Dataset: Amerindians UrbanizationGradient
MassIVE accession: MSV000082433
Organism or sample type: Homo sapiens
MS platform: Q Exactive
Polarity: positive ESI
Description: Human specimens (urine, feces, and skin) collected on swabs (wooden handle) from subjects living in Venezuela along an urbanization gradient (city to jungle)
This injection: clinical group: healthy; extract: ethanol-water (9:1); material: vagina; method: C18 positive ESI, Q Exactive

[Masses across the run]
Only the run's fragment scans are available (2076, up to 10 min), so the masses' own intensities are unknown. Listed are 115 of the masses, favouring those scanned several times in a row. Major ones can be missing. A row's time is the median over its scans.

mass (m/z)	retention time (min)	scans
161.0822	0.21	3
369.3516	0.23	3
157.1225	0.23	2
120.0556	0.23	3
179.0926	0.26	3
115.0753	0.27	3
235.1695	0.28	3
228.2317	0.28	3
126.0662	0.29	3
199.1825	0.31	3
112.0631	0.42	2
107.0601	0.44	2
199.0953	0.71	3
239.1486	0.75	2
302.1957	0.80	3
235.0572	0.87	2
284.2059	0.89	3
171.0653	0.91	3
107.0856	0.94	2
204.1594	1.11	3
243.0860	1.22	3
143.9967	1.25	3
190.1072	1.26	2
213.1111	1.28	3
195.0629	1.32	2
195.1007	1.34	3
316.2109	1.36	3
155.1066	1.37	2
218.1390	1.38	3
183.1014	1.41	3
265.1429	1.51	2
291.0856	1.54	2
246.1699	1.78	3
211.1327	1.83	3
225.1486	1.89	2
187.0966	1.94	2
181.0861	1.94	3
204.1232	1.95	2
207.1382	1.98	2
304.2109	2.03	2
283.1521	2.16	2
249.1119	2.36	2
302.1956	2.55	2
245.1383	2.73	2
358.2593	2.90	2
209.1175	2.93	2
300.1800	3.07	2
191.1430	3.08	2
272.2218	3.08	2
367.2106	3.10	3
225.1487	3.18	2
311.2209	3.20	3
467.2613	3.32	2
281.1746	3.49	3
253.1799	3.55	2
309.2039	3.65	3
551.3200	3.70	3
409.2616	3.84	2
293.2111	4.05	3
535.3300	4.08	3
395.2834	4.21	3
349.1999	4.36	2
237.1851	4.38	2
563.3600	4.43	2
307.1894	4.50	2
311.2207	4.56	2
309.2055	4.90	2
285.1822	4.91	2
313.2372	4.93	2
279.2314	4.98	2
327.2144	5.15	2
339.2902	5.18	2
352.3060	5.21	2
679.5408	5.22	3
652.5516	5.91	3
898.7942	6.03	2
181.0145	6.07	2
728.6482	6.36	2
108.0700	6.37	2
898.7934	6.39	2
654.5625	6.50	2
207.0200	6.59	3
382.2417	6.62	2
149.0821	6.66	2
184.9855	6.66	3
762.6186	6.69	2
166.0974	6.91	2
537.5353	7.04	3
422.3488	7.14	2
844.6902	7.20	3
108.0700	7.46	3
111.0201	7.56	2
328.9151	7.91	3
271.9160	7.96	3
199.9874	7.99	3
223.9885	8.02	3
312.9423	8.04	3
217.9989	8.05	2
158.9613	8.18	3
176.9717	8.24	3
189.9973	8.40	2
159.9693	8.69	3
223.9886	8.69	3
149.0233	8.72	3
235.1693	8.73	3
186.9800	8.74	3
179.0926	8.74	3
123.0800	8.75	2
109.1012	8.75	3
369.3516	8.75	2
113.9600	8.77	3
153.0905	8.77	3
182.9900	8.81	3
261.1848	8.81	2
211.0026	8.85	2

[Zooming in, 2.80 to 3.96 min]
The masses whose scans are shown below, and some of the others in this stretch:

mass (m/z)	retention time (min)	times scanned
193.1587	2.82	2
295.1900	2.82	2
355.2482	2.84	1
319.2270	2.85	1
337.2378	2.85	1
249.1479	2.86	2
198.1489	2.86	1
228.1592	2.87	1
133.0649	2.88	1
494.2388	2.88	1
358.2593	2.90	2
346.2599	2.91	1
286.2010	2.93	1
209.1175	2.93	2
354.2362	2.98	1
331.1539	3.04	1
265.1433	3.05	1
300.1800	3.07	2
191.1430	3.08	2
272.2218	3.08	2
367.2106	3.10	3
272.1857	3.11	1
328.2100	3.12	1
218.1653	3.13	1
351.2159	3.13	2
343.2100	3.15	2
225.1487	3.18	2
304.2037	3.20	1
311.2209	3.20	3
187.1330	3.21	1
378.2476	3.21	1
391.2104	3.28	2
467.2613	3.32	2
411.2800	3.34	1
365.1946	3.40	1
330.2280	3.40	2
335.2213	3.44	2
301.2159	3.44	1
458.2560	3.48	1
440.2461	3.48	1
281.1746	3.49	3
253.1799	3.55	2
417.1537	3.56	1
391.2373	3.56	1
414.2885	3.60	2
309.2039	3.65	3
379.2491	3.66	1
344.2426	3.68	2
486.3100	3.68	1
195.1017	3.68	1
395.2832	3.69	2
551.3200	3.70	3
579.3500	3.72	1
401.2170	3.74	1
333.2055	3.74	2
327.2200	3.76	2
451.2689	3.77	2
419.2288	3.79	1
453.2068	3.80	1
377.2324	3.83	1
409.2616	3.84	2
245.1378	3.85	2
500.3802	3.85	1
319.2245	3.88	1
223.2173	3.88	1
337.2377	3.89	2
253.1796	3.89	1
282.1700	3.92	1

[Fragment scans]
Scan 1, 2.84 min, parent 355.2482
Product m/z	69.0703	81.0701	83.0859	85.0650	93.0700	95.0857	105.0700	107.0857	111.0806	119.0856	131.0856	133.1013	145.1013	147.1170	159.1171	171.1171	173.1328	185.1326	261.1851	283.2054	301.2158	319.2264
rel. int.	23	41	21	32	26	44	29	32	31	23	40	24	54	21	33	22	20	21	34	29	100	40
The ion is C20H35O5+. Estimated probability 1.00.
Assigned peaks: 319.2264 C20H31O3+ | 301.2158 C20H29O2+ | 283.2054 C20H27O+ | 261.1851 C17H25O2+ | 185.1326 C14H17+ | 173.1328 C13H17+ | 171.1171 C13H15+ | 159.1171 C12H15+ | 147.1170 C11H15+ | 145.1013 C11H13+ | 131.0856 C10H11+ | 119.0856 C9H11+ | 111.0806 C7H11O+ | 107.0857 C8H11+ | 105.0700 C8H9+ | 95.0857 C7H11+ | 93.0700 C7H9+ | 85.0650 C5H9O+ | 83.0859 C6H11+ | 81.0701 C6H9+ | 69.0703 C5H9+
Candidates for C20H34O5 [M+H]+, with the chance of each: CC1CCC2(CO)C(C(=O)O)=CCCC2C1(C)CCC(CO)CCO (0.06) | dinoprost, CCCCCC(O)C=CC1C(O)CC(O)C1CC=CCCCC(=O)O (0.05) | other (0.89)

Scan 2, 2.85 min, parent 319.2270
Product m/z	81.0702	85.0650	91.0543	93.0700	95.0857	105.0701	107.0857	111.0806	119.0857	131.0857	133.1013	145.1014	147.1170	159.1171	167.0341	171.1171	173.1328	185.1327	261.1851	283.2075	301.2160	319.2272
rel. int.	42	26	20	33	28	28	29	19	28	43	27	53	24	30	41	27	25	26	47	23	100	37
The ion is C20H31O3+. Estimated probability 1.00.
Assigned peaks: 319.2272 C20H31O3+ precursor | 301.2160 C20H29O2+ | 283.2075 C20H27O+ | 261.1851 C17H25O2+ | 185.1327 C14H17+ | 173.1328 C13H17+ | 171.1171 C13H15+ | 159.1171 C12H15+ | 147.1170 C11H15+ | 145.1014 C11H13+ | 131.0857 C10H11+ | 119.0857 C9H11+ | 111.0806 C7H11O+ | 107.0857 C8H11+ | 105.0701 C8H9+ | 95.0857 C7H11+ | 93.0700 C7H9+ | 91.0543 C7H7+ | 85.0650 C5H9O+ | 81.0702 C6H9+

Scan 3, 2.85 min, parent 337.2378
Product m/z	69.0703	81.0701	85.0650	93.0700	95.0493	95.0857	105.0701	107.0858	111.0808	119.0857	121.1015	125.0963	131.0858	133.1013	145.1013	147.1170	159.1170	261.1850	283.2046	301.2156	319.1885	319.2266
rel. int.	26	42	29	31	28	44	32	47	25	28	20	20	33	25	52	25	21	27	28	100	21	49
The ion is C20H33O4+. Estimated probability 1.00.
Assigned peaks: 319.2266 C20H31O3+ | 301.2156 C20H29O2+ | 283.2046 C20H27O+ | 261.1850 C17H25O2+ | 159.1170 C12H15+ | 147.1170 C11H15+ | 145.1013 C11H13+ | 131.0858 C10H11+ | 119.0857 C9H11+ | 111.0808 C7H11O+ | 107.0858 C8H11+ | 105.0701 C8H9+ | 95.0857 C7H11+ | 95.0493 C6H7O+ | 93.0700 C7H9+ | 85.0650 C5H9O+ | 81.0701 C6H9+ | 69.0703 C5H9+

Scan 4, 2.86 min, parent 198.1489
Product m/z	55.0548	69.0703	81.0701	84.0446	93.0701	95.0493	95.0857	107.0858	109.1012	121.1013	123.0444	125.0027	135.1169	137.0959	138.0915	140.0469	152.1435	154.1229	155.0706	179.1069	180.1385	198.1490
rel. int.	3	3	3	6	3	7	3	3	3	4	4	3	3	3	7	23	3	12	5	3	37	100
The ion is C11H20NO2+. Estimated probability 0.93.
Assigned peaks: 198.1490 C11H20NO2+ precursor | 180.1385 C11H18NO+ | 154.1229 C9H16NO+ | 152.1435 C10H18N+ | 138.0915 C8H12NO+ | 137.0959 C9H13O+ | 135.1169 C10H15+ | 109.1012 C8H13+ | 107.0858 C8H11+ | 95.0857 C7H11+ | 95.0493 C6H7O+ | 93.0701 C7H9+ | 84.0446 C4H6NO+ | 81.0701 C6H9+ | 69.0703 C5H9+ | 55.0548 C4H7+

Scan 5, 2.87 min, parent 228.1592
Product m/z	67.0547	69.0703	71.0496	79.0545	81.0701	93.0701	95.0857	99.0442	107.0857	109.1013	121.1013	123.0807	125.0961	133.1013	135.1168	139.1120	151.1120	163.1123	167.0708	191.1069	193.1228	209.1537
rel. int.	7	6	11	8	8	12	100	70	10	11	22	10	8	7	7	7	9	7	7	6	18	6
The ion is C12H22NO3+. Estimated probability 1.00.
Assigned peaks: 193.1228 C12H17O2+ | 163.1123 C11H15O+ | 151.1120 C10H15O+ | 139.1120 C9H15O+ | 135.1168 C10H15+ | 109.1013 C8H13+ | 107.0857 C8H11+ | 99.0442 C5H7O2+ | 95.0857 C7H11+ | 93.0701 C7H9+ | 81.0701 C6H9+ | 79.0545 C6H7+ | 71.0496 C4H7O+ | 69.0703 C5H9+ | 67.0547 C5H7+

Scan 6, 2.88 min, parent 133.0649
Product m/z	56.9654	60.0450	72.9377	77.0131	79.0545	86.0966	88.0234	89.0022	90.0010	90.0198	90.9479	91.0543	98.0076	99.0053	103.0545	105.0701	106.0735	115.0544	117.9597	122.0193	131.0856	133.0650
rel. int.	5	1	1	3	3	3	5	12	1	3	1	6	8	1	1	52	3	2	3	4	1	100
The ion is C9H9O+. Estimated probability 1.00.
Assigned peaks: 133.0650 C9H9O+ precursor | 115.0544 C9H7+ | 105.0701 C8H9+ | 91.0543 C7H7+ | 79.0545 C6H7+

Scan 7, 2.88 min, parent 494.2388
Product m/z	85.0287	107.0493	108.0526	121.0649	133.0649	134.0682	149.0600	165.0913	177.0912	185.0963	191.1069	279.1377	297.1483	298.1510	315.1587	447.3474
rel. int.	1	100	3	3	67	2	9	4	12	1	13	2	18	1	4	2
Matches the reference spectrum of 1,7-bis(4-hydroxyphenyl)-5-[(2R,3R,4S,5S,6R)-3,4,5-trihydroxy-6-(hydroxymethyl)oxan-2-yl]oxyheptan-3-one. Formula C25H32O9, ion [M+NH4]+, structure C1(O)C(O)C(CO)OC(OC(CCc2ccc(O)cc2)CC(=O)CCc2ccc(O)cc2)C1O. Regioisomers cannot be ruled out by MS2.
Assigned peaks: 315.1587 C19H23O4+ | 297.1483 C19H21O3+ | 191.1069 C12H15O2+ | 177.0912 C11H13O2+ | 165.0913 C10H13O2+ | 149.0600 C9H9O2+ | 133.0649 C9H9O+ | 121.0649 C8H9O+ | 107.0493 C7H7O+ | 85.0287 C4H5O2+

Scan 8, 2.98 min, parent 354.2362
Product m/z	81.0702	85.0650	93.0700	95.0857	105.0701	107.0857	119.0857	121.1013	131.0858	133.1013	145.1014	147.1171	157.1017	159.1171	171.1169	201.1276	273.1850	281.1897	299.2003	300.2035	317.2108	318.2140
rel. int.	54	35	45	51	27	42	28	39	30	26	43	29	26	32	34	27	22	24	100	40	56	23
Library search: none. No formula scored well. Small ions: 147.1171 C11H15+, 145.1014 C11H13+, 131.0858 C10H11+, 119.0857 C9H11+, 107.0857 C8H11+, 105.0701 C8H9+, 95.0857 C7H11+, 93.0700 C7H9+, 81.0702 C6H9+.

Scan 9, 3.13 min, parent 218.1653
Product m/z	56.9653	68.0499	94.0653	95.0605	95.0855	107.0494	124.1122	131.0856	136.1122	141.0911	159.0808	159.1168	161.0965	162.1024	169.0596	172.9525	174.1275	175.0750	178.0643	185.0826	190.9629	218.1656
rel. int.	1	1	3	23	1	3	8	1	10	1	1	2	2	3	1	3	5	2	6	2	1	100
Likely formula C13H19N3 ([M+H]+, ion C13H20N3+). Estimated probability 0.85.
Assigned peaks: 218.1656 C13H20N3+ precursor | 174.1275 C12H16N+ | 162.1024 C9H12N3+ | 159.1168 C12H15+ | 136.1122 C9H14N+ | 131.0856 C10H11+ | 124.1122 C8H14N+ | 95.0855 C7H11+ | 95.0605 C5H7N2+ | 94.0653 C6H8N+ | 68.0499 C4H6N+

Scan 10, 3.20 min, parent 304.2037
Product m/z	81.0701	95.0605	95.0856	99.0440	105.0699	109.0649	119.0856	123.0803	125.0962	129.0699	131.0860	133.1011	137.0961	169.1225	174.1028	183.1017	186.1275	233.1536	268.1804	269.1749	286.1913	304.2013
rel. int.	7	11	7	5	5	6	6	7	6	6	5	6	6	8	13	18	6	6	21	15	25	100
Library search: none. No formula scored well. Small ions: 131.0860 C10H11+, 129.0699 C10H9+, 119.0856 C9H11+, 105.0699 C8H9+, 95.0856 C7H11+, 95.0605 C5H7N2+, 81.0701 C6H9+.

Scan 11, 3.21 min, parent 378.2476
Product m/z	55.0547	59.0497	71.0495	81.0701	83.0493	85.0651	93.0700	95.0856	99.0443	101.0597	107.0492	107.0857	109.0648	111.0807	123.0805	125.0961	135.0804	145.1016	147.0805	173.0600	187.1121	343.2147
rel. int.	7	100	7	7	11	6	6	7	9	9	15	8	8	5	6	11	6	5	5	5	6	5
Likely formula C18H32O7 ([M+NH4]+, ion C18H36NO7+). Estimated probability 0.97.
Assigned peaks: 187.1121 C13H15O+ | 173.0600 C11H9O2+ | 147.0805 C10H11O+ | 145.1016 C11H13+ | 135.0804 C9H11O+ | 111.0807 C7H11O+ | 109.0648 C7H9O+ | 107.0857 C8H11+ | 107.0492 C7H7O+ | 101.0597 C5H9O2+ | 99.0443 C5H7O2+ | 95.0856 C7H11+ | 93.0700 C7H9+ | 85.0651 C5H9O+ | 83.0493 C5H7O+ | 81.0701 C6H9+ | 71.0495 C4H7O+ | 59.0497 C3H7O+ | 55.0547 C4H7+

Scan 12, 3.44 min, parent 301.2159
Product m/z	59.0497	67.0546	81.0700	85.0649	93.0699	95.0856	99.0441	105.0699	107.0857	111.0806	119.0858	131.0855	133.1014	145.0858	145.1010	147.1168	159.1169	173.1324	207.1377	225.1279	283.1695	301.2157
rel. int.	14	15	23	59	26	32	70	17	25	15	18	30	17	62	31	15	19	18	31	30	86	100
The ion is C20H29O2+. Estimated probability 0.98.
Assigned peaks: 301.2157 C20H29O2+ precursor | 207.1377 C13H19O2+ | 173.1324 C13H17+ | 159.1169 C12H15+ | 147.1168 C11H15+ | 145.1010 C11H13+ | 131.0855 C10H11+ | 119.0858 C9H11+ | 111.0806 C7H11O+ | 107.0857 C8H11+ | 105.0699 C8H9+ | 99.0441 C5H7O2+ | 95.0856 C7H11+ | 93.0699 C7H9+ | 85.0649 C5H9O+ | 81.0700 C6H9+ | 67.0546 C5H7+ | 59.0497 C3H7O+

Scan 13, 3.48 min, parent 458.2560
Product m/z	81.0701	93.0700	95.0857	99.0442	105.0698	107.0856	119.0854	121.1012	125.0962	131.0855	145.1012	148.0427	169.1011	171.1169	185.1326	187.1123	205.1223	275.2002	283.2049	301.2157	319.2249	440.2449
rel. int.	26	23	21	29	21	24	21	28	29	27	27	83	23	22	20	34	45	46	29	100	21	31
Likely formula C23H39NO6S ([M+H]+, ion C23H40NO6S+). Estimated probability 0.80.
Assigned peaks: 440.2449 C23H38NO5S+ | 319.2249 C20H31O3+ | 301.2157 C20H29O2+ | 283.2049 C20H27O+ | 275.2002 C18H27O2+ | 205.1223 C13H17O2+ | 187.1123 C13H15O+ | 185.1326 C14H17+ | 171.1169 C13H15+ | 169.1011 C13H13+ | 148.0427 C5H10NO2S+ | 145.1012 C11H13+ | 131.0855 C10H11+ | 119.0854 C9H11+ | 107.0856 C8H11+ | 105.0698 C8H9+ | 99.0442 C5H7O2+ | 95.0857 C7H11+ | 93.0700 C7H9+ | 81.0701 C6H9+
Candidates for C23H39NO6S [M+H]+, with the chance of each: eLTB3, CCCCCC=CCC(O)CC=CC=CC(SCC(N)C(=O)O)C(O)CCCC(=O)O (0.10) | other (0.90)

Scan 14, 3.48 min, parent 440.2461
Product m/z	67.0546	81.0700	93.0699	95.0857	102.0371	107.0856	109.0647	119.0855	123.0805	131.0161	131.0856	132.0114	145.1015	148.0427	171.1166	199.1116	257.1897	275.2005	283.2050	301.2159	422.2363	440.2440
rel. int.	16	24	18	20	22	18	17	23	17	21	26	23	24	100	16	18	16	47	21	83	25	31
Comes out with scan 13, and together they fit one molecule, C23H39NO6S, as [M+H]+ there and [M+H-H2O]+ here. So this ion is probably C23H38NO5S+.
Assigned peaks: 440.2440 C23H38NO5S+ precursor | 422.2363 C23H36NO4S+ | 301.2159 C20H29O2+ | 283.2050 C20H27O+ | 275.2005 C18H27O2+ | 257.1897 C18H25O+ | 199.1116 C14H15O+ | 171.1166 C13H15+ | 148.0427 C5H10NO2S+ | 145.1015 C11H13+ | 132.0114 C4H6NO2S+ | 131.0856 C10H11+ | 131.0161 C5H7O2S+ | 119.0855 C9H11+ | 109.0647 C7H9O+ | 107.0856 C8H11+ | 102.0371 C4H8NS+ | 95.0857 C7H11+ | 93.0699 C7H9+ | 81.0700 C6H9+ | 67.0546 C5H7+

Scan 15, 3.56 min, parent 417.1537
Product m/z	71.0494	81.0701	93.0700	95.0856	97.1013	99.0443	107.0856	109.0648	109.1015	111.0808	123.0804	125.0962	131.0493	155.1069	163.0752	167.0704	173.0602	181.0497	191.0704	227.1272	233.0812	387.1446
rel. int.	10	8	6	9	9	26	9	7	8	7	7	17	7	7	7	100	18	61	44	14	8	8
The ion is C22H25O8+. Estimated probability 0.96.
Assigned peaks: 387.1446 C21H23O7+ | 233.0812 C13H13O4+ | 227.1272 C12H19O4+ | 191.0704 C11H11O3+ | 181.0497 C9H9O4+ | 173.0602 C11H9O2+ | 167.0704 C9H11O3+ | 163.0752 C10H11O2+ | 155.1069 C9H15O2+ | 131.0493 C9H7O+ | 111.0808 C7H11O+ | 109.1015 C8H13+ | 109.0648 C7H9O+ | 107.0856 C8H11+ | 99.0443 C5H7O2+ | 97.1013 C7H13+ | 95.0856 C7H11+ | 93.0700 C7H9+ | 81.0701 C6H9+ | 71.0494 C4H7O+

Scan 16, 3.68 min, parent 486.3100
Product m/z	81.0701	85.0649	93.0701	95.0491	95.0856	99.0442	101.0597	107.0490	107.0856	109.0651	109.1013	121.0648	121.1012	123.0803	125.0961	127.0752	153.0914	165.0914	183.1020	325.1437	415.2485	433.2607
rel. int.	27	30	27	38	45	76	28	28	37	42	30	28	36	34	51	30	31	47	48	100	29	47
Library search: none. No formula scored well. Small ions: 109.1013 C8H13+, 107.0856 C8H11+, 95.0856 C7H11+, 93.0701 C7H9+, 81.0701 C6H9+.

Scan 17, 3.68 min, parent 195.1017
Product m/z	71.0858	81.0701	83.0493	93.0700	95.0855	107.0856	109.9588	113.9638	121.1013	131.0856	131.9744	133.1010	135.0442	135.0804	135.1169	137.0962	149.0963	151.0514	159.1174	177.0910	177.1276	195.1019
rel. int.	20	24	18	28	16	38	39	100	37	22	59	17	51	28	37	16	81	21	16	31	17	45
The ion is C11H15O3+. Estimated probability 0.99.
Assigned peaks: 195.1019 C11H15O3+ precursor | 177.0910 C11H13O2+ | 149.0963 C10H13O+ | 137.0962 C9H13O+ | 135.0804 C9H11O+ | 135.0442 C8H7O2+ | 131.0856 C10H11+ | 107.0856 C8H11+ | 95.0855 C7H11+ | 93.0700 C7H9+ | 83.0493 C5H7O+ | 81.0701 C6H9+ | 71.0858 C5H11+

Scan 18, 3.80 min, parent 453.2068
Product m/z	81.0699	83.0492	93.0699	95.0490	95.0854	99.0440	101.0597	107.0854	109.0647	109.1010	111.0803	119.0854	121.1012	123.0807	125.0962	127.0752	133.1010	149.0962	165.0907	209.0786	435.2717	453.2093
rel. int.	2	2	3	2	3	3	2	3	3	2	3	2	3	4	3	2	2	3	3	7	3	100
Likely formula C21H34O9 ([M+Na]+, ion C21H34NaO9+). A better scan would help confirm this. Estimated probability 0.72.
Assigned peaks: 453.2093 C21H34NaO9+ precursor | 209.0786 C9H14NaO4+ | 165.0907 C10H13O2+ | 149.0962 C10H13O+ | 127.0752 C7H11O2+ | 119.0854 C9H11+ | 111.0803 C7H11O+ | 109.1010 C8H13+ | 109.0647 C7H9O+ | 107.0854 C8H11+ | 101.0597 C5H9O2+ | 99.0440 C5H7O2+ | 95.0854 C7H11+ | 95.0490 C6H7O+ | 93.0699 C7H9+ | 83.0492 C5H7O+ | 81.0699 C6H9+

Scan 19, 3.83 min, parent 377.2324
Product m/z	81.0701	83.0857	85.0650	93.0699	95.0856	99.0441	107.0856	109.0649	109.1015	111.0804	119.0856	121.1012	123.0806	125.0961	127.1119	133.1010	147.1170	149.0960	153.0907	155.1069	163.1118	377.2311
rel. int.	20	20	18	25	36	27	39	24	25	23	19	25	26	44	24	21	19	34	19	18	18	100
Best ion formula, uncertain: C22H33O5+. Estimated probability 0.84.
Assigned peaks: 377.2311 C22H33O5+ precursor | 163.1118 C11H15O+ | 155.1069 C9H15O2+ | 153.0907 C9H13O2+ | 149.0960 C10H13O+ | 147.1170 C11H15+ | 127.1119 C8H15O+ | 119.0856 C9H11+ | 111.0804 C7H11O+ | 109.1015 C8H13+ | 109.0649 C7H9O+ | 107.0856 C8H11+ | 99.0441 C5H7O2+ | 95.0856 C7H11+ | 93.0699 C7H9+ | 85.0650 C5H9O+ | 83.0857 C6H11+ | 81.0701 C6H9+

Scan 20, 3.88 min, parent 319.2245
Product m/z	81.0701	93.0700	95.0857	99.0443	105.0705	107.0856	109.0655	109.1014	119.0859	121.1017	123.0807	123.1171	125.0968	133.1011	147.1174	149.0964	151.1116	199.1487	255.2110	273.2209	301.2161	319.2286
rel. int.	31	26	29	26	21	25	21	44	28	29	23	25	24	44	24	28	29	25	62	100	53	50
Likely formula C20H30O3 ([M+H]+, ion C20H31O3+). Estimated probability 0.74. Class: Prenol lipids.
Assigned peaks: 319.2286 C20H31O3+ precursor | 301.2161 C20H29O2+ | 273.2209 C19H29O+ | 255.2110 C19H27+ | 199.1487 C15H19+ | 151.1116 C10H15O+ | 149.0964 C10H13O+ | 147.1174 C11H15+ | 123.1171 C9H15+ | 119.0859 C9H11+ | 109.1014 C8H13+ | 109.0655 C7H9O+ | 107.0856 C8H11+ | 105.0705 C8H9+ | 99.0443 C5H7O2+ | 95.0857 C7H11+ | 93.0700 C7H9+ | 81.0701 C6H9+
Candidates, with the chance of each: Isosteviol, CC12CCC3C(CCC4C(C)(C(=O)O)CCCC34C)(CC1=O)C2 as [M+H]+ (0.12) | Steviol, C=C1CC23CCC4C(C)(C(=O)O)CCCC4(C)C2CCC1(O)C3 as [M+H]+ (0.09) | C=C1CCC2C(C)(C(=O)O)CCCC2(C)C1CCC(=CCO)CO as [M+H-H2O]+ (0.07) | CC(C)C1=CC2(O)CCC3C(C)(C)CCCC34C(=O)OC24CC1 as [M+H]+ (0.05) | other (0.67)

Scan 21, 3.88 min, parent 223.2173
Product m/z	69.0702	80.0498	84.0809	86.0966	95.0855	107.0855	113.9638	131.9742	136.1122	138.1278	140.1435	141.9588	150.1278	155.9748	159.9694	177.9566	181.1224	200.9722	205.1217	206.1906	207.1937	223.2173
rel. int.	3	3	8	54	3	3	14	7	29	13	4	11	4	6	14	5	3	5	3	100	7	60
Likely formula C14H26N2 ([M+H]+, ion C14H27N2+). Estimated probability 0.96.
Assigned peaks: 223.2173 C14H27N2+ precursor | 206.1906 C14H24N+ | 150.1278 C10H16N+ | 140.1435 C9H18N+ | 138.1278 C9H16N+ | 136.1122 C9H14N+ | 86.0966 C5H12N+ | 84.0809 C5H10N+

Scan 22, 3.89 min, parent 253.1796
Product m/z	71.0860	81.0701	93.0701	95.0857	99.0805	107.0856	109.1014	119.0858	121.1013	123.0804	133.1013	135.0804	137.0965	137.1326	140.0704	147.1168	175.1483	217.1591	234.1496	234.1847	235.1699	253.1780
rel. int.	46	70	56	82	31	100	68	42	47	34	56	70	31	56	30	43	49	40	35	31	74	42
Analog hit: b-Caryophyllene oxide | C=C1CCC2OC2(C)CCC2C1CC2(C)C | [M+H]+ | delta +31.9898 | +O2. Ion C15H25O3+, neutral C15H24O3. The formula is firmer than the structure.
Assigned peaks: 253.1780 C15H25O3+ precursor | 235.1699 C15H23O2+ | 175.1483 C13H19+ | 147.1168 C11H15+ | 137.1326 C10H17+ | 137.0965 C9H13O+ | 119.0858 C9H11+ | 109.1014 C8H13+ | 107.0856 C8H11+ | 95.0857 C7H11+ | 93.0701 C7H9+ | 81.0701 C6H9+

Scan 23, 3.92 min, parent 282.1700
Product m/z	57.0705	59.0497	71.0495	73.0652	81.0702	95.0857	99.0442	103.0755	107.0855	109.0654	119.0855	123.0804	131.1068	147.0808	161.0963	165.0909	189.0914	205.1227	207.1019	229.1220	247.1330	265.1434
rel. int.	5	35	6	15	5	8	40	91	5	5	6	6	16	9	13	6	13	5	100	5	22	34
Likely formula C15H20O4 ([M+NH4]+, ion C15H24NO4+). Estimated probability 0.99.
Assigned peaks: 265.1434 C15H21O4+ | 247.1330 C15H19O3+ | 229.1220 C15H17O2+ | 207.1019 C12H15O3+ | 205.1227 C13H17O2+ | 189.0914 C12H13O2+ | 165.0909 C10H13O2+ | 161.0963 C11H13O+ | 147.0808 C10H11O+ | 131.1068 C7H15O2+ | 119.0855 C9H11+ | 109.0654 C7H9O+ | 107.0855 C8H11+ | 103.0755 C5H11O2+ | 99.0442 C5H7O2+ | 95.0857 C7H11+ | 81.0702 C6H9+ | 73.0652 C4H9O+ | 71.0495 C4H7O+ | 59.0497 C3H7O+ | 57.0705 C4H9+

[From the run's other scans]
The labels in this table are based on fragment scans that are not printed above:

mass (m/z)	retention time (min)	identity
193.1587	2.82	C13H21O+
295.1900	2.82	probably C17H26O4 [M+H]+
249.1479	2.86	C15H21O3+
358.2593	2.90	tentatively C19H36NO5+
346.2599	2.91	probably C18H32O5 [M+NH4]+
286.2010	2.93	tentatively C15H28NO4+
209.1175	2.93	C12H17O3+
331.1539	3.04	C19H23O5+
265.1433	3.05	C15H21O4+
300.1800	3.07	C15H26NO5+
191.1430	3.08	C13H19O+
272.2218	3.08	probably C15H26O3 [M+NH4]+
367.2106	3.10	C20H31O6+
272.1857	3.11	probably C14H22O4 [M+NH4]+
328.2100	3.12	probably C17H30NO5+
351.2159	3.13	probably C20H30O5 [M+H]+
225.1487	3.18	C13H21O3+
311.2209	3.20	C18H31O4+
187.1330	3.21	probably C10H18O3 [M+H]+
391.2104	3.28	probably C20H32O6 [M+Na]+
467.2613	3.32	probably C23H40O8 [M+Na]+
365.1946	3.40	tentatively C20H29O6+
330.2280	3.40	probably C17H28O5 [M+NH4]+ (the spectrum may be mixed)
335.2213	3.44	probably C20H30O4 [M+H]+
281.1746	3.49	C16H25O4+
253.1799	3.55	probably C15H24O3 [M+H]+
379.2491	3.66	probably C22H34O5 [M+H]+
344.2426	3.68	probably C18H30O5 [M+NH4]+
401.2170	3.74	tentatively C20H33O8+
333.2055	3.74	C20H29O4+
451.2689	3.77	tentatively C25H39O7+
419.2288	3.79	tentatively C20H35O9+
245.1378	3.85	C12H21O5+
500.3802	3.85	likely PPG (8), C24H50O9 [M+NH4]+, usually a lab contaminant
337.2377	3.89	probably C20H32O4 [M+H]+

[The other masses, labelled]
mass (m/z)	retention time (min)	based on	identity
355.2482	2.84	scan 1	C20H35O5+
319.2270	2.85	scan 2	C20H31O3+
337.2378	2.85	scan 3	C20H33O4+
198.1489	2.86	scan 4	C11H20NO2+
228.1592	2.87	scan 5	C12H22NO3+
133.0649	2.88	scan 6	C9H9O+
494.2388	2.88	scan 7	putatively 1,7-bis(4-hydroxyphenyl)-5-[(2R,3R,4S,5S,6R)-3,4,5-trihydroxy-6-(hydroxymethyl)oxan-2-yl]oxyheptan-3-one or an isomer, C25H32O9 [M+NH4]+
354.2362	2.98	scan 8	unknown
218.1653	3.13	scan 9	probably C13H19N3 [M+H]+
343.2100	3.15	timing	probably [M+H-H2O]+ of the molecule that gives 378.2476 (C18H32O7)
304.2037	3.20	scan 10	unknown
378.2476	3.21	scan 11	probably C18H32O7 [M+NH4]+
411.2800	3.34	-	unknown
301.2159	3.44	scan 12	C20H29O2+
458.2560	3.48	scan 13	probably C23H39NO6S [M+H]+
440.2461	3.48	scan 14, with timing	probably [M+H-H2O]+ of the molecule that gives 458.2560 (C23H39NO6S)
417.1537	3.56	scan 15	C22H25O8+
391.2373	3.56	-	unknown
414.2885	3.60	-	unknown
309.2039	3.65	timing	probably [M+H-H2O]+ of the molecule that gives 344.2426 (C18H30O5)
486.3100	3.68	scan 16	unknown
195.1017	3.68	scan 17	C11H15O3+
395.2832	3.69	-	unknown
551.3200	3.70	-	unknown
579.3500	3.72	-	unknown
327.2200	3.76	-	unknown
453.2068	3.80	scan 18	probably C21H34O9 [M+Na]+
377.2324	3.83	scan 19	tentatively C22H33O5+
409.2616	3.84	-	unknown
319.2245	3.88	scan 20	probably C20H30O3 [M+H]+
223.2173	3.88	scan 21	probably C14H26N2 [M+H]+
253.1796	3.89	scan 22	probably C15H24O3 [M+H]+
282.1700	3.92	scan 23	probably C15H20O4 [M+NH4]+

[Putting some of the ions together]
- At 3.21 min, 2 masses probably come from one molecule, C18H32O7: 378.2476 [M+NH4]+ and 343.2100 [M+H-H2O]+.
- At 3.48 min, 2 masses probably come from one molecule, C23H39NO6S: 458.2560 [M+H]+ and 440.2461 [M+H-H2O]+.
- At 3.68 min, 2 masses probably come from one molecule, C18H30O5: 344.2426 [M+NH4]+ and 309.2039 [M+H-H2O]+.